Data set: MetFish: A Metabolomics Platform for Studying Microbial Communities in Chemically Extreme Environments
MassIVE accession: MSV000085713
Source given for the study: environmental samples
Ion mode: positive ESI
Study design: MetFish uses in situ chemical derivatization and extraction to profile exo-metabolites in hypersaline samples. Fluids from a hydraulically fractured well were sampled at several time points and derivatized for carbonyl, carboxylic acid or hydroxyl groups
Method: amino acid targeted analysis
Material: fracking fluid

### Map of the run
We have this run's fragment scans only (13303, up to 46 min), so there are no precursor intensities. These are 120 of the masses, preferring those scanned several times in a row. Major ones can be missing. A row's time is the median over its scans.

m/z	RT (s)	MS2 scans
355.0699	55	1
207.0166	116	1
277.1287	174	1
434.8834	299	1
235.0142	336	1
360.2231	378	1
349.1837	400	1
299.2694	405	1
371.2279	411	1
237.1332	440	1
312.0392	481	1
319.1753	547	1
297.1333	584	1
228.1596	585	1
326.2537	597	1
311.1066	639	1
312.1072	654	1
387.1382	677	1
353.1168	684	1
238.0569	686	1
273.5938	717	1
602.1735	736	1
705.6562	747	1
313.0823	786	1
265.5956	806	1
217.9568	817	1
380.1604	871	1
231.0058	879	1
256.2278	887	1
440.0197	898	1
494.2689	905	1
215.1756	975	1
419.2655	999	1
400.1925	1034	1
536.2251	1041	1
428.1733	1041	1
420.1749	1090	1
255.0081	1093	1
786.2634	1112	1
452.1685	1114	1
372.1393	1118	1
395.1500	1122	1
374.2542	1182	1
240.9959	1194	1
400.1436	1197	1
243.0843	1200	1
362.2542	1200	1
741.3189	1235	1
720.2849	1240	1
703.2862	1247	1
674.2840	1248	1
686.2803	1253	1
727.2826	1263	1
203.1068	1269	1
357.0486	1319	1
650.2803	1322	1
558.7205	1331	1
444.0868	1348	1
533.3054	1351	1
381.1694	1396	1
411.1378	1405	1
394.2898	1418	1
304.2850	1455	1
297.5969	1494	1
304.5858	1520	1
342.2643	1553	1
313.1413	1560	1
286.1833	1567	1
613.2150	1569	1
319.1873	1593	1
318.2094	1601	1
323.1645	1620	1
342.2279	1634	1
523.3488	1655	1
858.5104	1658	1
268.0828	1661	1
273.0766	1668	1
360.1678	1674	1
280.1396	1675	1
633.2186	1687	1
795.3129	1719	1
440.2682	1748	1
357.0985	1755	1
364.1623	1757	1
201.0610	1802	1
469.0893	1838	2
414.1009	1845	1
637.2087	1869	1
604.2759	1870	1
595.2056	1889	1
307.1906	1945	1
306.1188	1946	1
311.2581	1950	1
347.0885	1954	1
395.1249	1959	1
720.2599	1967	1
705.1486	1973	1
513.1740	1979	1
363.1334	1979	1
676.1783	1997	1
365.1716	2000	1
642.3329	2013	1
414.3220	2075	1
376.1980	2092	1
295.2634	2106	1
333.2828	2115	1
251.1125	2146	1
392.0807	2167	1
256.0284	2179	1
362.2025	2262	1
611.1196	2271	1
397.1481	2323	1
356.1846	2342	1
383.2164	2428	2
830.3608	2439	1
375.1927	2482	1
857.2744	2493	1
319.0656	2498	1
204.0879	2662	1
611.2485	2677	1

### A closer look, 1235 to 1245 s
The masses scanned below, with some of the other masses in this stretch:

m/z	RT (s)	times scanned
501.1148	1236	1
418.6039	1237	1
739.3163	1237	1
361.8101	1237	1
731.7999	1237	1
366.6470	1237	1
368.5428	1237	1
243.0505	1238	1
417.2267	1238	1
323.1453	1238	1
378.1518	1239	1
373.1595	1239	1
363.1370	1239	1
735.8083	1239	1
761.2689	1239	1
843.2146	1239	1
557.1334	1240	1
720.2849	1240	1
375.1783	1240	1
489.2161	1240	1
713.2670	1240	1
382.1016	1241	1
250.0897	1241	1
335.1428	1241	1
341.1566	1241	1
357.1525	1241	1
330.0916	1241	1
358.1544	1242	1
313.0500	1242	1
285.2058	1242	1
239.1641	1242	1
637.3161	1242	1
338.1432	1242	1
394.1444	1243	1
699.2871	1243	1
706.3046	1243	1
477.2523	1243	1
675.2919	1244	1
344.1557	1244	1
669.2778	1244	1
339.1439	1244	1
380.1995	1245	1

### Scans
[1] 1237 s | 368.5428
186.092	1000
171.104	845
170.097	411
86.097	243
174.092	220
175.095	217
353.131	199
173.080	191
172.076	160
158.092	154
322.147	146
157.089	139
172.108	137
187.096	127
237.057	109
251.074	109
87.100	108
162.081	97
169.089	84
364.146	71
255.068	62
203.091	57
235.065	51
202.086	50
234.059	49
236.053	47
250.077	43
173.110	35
Fragments with one fitting formula: 86.097 C5H12N+.

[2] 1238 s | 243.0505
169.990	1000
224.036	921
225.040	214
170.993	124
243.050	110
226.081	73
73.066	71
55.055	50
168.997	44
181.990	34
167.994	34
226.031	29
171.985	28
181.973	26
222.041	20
Fragments with one fitting formula: 73.066 C4H9O+, 55.055 C4H7+.

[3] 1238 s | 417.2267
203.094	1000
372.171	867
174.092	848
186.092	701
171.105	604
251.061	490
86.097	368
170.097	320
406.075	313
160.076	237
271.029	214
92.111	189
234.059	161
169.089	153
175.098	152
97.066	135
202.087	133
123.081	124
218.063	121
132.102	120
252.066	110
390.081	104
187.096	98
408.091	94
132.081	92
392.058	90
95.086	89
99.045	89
Precursor loses C2H7N to 372.171. Fragments with one fitting formula: 132.081 C9H10N+, 123.081 C8H11O+, 99.045 C5H7O2+, 97.066 C6H9O+, 95.086 C7H11+, 86.097 C5H12N+.

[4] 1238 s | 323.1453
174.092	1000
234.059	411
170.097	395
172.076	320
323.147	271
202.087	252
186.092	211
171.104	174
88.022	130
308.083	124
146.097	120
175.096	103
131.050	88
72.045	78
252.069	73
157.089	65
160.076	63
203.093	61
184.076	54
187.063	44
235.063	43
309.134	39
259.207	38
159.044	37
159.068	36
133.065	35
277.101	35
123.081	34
Fragments with one fitting formula: 72.045 C3H6NO+.

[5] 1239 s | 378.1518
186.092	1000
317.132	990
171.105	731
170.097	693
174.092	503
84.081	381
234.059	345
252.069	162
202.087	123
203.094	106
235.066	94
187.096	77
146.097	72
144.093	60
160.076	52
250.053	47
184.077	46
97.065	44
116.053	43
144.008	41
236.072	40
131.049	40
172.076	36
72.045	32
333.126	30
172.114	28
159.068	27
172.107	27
Fragments with one fitting formula: 146.097 C10H12N+, 84.081 C5H10N+.

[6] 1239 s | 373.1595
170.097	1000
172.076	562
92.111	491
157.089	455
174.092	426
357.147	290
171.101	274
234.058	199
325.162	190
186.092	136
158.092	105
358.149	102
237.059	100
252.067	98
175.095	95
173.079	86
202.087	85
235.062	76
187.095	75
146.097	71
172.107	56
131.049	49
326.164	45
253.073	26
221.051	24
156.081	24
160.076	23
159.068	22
Fragments with one fitting formula: 146.097 C10H12N+.

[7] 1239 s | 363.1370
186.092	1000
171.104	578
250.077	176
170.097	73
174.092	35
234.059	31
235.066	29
Likely formula C18H22N2O4S ([M+H]+, ion C18H23N2O4S+).
Peak assignments: 186.092: C12H12NO+ loss of C6H11NO3S

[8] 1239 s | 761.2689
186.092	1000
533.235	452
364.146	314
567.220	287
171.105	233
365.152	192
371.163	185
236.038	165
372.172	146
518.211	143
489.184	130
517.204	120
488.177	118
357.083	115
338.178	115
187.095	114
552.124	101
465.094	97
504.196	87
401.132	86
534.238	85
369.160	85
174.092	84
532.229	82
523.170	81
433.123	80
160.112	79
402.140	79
Fragments with one fitting formula: 160.112 C11H14N+.

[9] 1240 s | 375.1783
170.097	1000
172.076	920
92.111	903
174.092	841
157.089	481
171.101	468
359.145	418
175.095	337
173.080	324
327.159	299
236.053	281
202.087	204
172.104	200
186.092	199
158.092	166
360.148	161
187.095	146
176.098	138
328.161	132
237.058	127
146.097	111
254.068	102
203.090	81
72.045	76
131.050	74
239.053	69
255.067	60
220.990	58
Fragments with one fitting formula: 146.097 C10H12N+, 72.045 C3H6NO+.

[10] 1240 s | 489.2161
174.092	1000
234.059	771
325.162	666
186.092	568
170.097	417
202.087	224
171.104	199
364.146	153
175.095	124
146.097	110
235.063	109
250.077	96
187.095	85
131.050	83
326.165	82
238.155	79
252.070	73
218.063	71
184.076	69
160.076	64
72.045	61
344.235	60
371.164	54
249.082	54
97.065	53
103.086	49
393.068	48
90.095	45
Fragments with one fitting formula: 146.097 C10H12N+, 97.065 C6H9O+, 72.045 C3H6NO+.

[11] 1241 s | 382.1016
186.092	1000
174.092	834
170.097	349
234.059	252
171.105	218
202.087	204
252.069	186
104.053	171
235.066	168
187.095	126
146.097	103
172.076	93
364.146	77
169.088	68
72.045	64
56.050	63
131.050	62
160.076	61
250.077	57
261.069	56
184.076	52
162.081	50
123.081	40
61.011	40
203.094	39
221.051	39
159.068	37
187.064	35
Fragments with one fitting formula: 146.097 C10H12N+, 72.045 C3H6NO+, 56.050 C3H6N+.

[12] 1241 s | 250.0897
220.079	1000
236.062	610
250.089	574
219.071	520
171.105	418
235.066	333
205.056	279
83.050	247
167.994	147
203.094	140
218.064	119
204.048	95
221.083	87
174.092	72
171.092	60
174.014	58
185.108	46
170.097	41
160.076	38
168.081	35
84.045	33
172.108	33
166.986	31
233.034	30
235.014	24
Likely formula C13H15NO2S ([M+H]+, ion C13H16NO2S+). This scan alone may not settle the call.
Peak assignments: 83.050: C5H7O+ loss of C8H9NOS; 203.094: C12H13NO2+•; 204.048: C11H10NOS+ loss of C2H6O; 205.056: C11H11NOS+•; 218.064: C12H12NOS+ loss of CH4O; 219.071: C12H13NOS+•; 220.079: C12H14NOS+ loss of CH2O; 235.066: C12H13NO2S+•; 250.089: C13H16NO2S+ precursor

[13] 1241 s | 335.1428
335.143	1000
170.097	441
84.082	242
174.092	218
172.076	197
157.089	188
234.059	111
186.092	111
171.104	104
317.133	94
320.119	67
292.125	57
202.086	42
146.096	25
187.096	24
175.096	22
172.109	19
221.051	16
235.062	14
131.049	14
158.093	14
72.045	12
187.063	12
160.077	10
Tentatively 1-[5-(dimethylamino)naphthalen-1-yl]sulfonylpiperidin-3-ol, CN(C)c1cccc2c(S(=O)(=O)N3CCCC(O)C3)cccc12 or a related isomer (C17H22N2O3S, [M+H]+).
Candidates for C17H22N2O3S [M+H]+, with the chance of each: 1-[5-(dimethylamino)naphthalen-1-yl]sulfonylpiperidin-3-ol, CN(C)c1cccc2c(S(=O)(=O)N3CCCC(O)C3)cccc12, p=0.41; 1-[5-(dimethylamino)naphthalen-1-yl]sulfonylpiperidin-4-ol, CN(C)c1cccc2c(S(=O)(=O)N3CCC(O)CC3)cccc12, p=0.17; CN(C)c1cccc2c(S(=O)(=O)N3CCCC3CO)cccc12, p=0.04; none of these, p=0.38
Peak assignments: 84.082: C5H10N+; 146.096: C10H12N+ loss of C7H11NO3S; 157.089: C11H11N+•; 172.076: C11H10NO+ loss of C6H13NO2S; 186.092: C12H12NO+ loss of C5H11NO2S; 234.059: C12H12NO2S+ loss of C5H11NO; 292.125: C15H20N2O2S+•; 317.133: C17H21N2O2S+ loss of H2O; 320.119: C16H20N2O3S+•; 335.143: C17H23N2O3S+ precursor

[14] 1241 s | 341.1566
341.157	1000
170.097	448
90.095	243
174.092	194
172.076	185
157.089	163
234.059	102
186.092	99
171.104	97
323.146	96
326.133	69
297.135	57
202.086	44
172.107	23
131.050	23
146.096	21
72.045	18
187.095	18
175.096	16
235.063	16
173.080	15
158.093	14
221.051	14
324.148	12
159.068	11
Precursor loses H2O to 323.146.

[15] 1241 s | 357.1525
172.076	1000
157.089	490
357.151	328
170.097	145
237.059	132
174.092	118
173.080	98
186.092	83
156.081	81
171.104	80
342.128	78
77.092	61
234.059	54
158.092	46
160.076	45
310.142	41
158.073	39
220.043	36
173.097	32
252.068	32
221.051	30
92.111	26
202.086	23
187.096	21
Fragments with one fitting formula: 156.081 C11H10N+.

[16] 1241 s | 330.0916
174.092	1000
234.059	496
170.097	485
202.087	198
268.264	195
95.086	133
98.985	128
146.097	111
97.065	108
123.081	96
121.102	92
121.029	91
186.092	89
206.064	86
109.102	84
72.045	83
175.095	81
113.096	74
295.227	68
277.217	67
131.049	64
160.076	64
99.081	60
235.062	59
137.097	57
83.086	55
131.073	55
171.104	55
Likely formula C16H15N3O3S ([M+H]+, ion C16H16N3O3S+).
Peak assignments: 72.045: C3H6NO+; 83.086: C6H11+; 95.086: C7H11+; 97.065: C6H9O+; 99.081: C6H11O+; 121.029: C7H5O2+; 123.081: C8H11O+; 131.049: C9H7O+ loss of C7H9N3O2S; 146.097: C10H12N+ loss of C6H4N2O3S; 160.076: C10H10NO+ loss of C6H6N2O2S; 186.092: C12H12NO+ loss of C4H4N2O2S; 202.087: C12H12NO2+ loss of C4H4N2OS; 206.064: C11H12NOS+ loss of C5H4N2O2; 234.059: C12H12NO2S+ loss of C4H4N2O

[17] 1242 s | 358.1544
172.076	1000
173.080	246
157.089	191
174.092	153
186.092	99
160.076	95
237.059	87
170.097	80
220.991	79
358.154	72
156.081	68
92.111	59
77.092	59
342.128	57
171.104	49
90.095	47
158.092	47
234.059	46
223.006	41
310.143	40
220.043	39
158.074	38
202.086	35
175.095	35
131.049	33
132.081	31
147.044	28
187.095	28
Fragments with one fitting formula: 156.081 C11H10N+.

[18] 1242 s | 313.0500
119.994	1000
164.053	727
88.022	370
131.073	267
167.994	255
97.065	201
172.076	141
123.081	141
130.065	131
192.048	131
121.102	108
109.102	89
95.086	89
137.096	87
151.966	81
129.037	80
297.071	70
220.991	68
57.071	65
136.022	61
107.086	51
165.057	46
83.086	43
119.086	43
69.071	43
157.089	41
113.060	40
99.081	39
Tentative composition C13H17N2OS3+.
Peak assignments: 57.071: C4H9+; 69.071: C5H9+; 83.086: C6H11+; 88.022: C3H6NS+; 95.086: C7H11+; 97.065: C6H9O+; 107.086: C8H11+; 109.102: C8H13+; 119.086: C9H11+ loss of C4H6N2OS3; 119.994: C3H6NS2+ loss of C10H11NOS; 121.102: C9H13+ loss of C4H4N2OS3; 123.081: C8H11O+ loss of C5H6N2S3; 129.037: C6H9OS+ loss of C7H8N2S2; 130.065: C9H8N+ loss of C4H9NOS3; 131.073: C9H9N+•; 136.022: C7H6NS+ loss of C6H11NOS2; 137.096: C9H13O+ loss of C4H4N2S3; 164.053: C9H10NS+ loss of C4H7NOS2; 167.994: C7H6NS2+ loss of C6H11NOS; 172.076: C11H10NO+ loss of C2H7NS3; 192.048: C10H10NOS+ loss of C3H7NS2

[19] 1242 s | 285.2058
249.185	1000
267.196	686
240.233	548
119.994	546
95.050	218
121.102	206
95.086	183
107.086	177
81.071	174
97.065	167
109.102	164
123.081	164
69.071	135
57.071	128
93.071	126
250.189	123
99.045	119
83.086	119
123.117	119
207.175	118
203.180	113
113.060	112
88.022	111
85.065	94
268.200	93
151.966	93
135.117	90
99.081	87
Composition C16H29O4+; not identified further.
Peak assignments: 57.071: C4H9+; 69.071: C5H9+; 81.071: C6H9+; 83.086: C6H11+; 85.065: C5H9O+; 93.071: C7H9+ loss of C9H20O4; 95.050: C6H7O+ loss of C10H22O3; 95.086: C7H11+ loss of C9H18O4; 97.065: C6H9O+ loss of C10H20O3; 99.045: C5H7O2+ loss of C11H22O2; 99.081: C6H11O+ loss of C10H18O3; 107.086: C8H11+ loss of C8H18O4; 109.102: C8H13+ loss of C8H16O4; 113.060: C6H9O2+ loss of C10H20O2; 121.102: C9H13+ loss of C7H16O4; 123.081: C8H11O+ loss of C8H18O3; 123.117: C9H15+ loss of C7H14O4; 135.117: C10H15+ loss of C6H14O4; 203.180: C15H23+; 207.175: C14H23O+ loss of C2H6O3; 249.185: C16H25O2+ loss of 2 H2O

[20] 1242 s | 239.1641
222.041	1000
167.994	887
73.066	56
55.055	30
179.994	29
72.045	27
Tentative composition C14H23O3+. Another ion of the same compound would help confirm this. Some main peaks are unassigned, so the spectrum may be mixed.

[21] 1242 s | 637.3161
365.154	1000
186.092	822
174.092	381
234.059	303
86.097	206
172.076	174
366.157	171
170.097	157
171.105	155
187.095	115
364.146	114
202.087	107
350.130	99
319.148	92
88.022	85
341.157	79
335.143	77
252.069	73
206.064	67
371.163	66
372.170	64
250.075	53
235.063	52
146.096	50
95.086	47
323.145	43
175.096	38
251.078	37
Fragments with one fitting formula: 146.096 C10H12N+, 86.097 C5H12N+.

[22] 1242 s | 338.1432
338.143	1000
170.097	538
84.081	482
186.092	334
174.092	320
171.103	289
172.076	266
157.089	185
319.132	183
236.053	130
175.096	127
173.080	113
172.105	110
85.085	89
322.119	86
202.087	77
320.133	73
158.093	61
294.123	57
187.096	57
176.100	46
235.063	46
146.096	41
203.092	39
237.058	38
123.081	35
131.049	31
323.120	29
Tentative composition C17H24NO4S+.
Peak assignments: 84.081: C5H10N+; 123.081: C8H11O+; 131.049: C9H7O+; 146.096: C10H12N+ loss of C7H12O4S; 157.089: C11H11N+•; 172.076: C11H10NO+ loss of C6H14O3S; 186.092: C12H12NO+ loss of C5H12O3S; 202.087: C12H12NO2+ loss of C5H12O2S; 236.053: C15H10NS+; 338.143: C17H24NO4S+ precursor

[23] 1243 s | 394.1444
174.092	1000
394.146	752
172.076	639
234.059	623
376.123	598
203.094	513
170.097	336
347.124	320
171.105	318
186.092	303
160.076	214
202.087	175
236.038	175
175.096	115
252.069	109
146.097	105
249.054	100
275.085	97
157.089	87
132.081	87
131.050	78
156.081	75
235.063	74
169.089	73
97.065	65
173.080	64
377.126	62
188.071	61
Fragments with one fitting formula: 156.081 C11H10N+, 146.097 C10H12N+, 132.081 C9H10N+, 97.065 C6H9O+.

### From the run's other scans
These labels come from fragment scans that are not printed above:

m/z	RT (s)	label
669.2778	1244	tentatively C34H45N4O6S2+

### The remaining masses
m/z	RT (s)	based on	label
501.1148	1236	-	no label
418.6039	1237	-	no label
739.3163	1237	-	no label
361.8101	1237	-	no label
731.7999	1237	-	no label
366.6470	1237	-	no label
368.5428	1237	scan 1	no label
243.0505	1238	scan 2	no label
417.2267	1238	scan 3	no label
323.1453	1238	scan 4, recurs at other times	no label (perhaps background, or a peak's tail)
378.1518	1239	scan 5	no label
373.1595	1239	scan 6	no label
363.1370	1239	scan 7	probably C18H22N2O4S [M+H]+
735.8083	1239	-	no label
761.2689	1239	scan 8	no label
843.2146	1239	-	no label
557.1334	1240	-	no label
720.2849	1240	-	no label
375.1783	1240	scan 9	no label
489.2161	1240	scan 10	no label
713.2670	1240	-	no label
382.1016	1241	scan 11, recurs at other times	no label (perhaps background, or a peak's tail)
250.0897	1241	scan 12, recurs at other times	probably C13H15NO2S [M+H]+ (perhaps background, or a peak's tail)
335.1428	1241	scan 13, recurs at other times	tentatively 1-[5-(dimethylamino)naphthalen-1-yl]sulfonylpiperidin-3-ol or an isomer, C17H22N2O3S [M+H]+ (perhaps background, or a peak's tail)
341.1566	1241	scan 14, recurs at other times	no label (perhaps background, or a peak's tail)
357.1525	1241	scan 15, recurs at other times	no label (perhaps background, or a peak's tail)
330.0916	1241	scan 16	probably C16H15N3O3S [M+H]+
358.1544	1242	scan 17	no label
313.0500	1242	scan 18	tentatively C13H17N2OS3+
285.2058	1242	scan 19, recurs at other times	C16H29O4+ (perhaps background, or a peak's tail)
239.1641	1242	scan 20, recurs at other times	tentatively C14H23O3+ (the spectrum may be mixed) (perhaps background, or a peak's tail)
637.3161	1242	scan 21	no label
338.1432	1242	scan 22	tentatively C17H24NO4S+
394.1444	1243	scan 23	no label
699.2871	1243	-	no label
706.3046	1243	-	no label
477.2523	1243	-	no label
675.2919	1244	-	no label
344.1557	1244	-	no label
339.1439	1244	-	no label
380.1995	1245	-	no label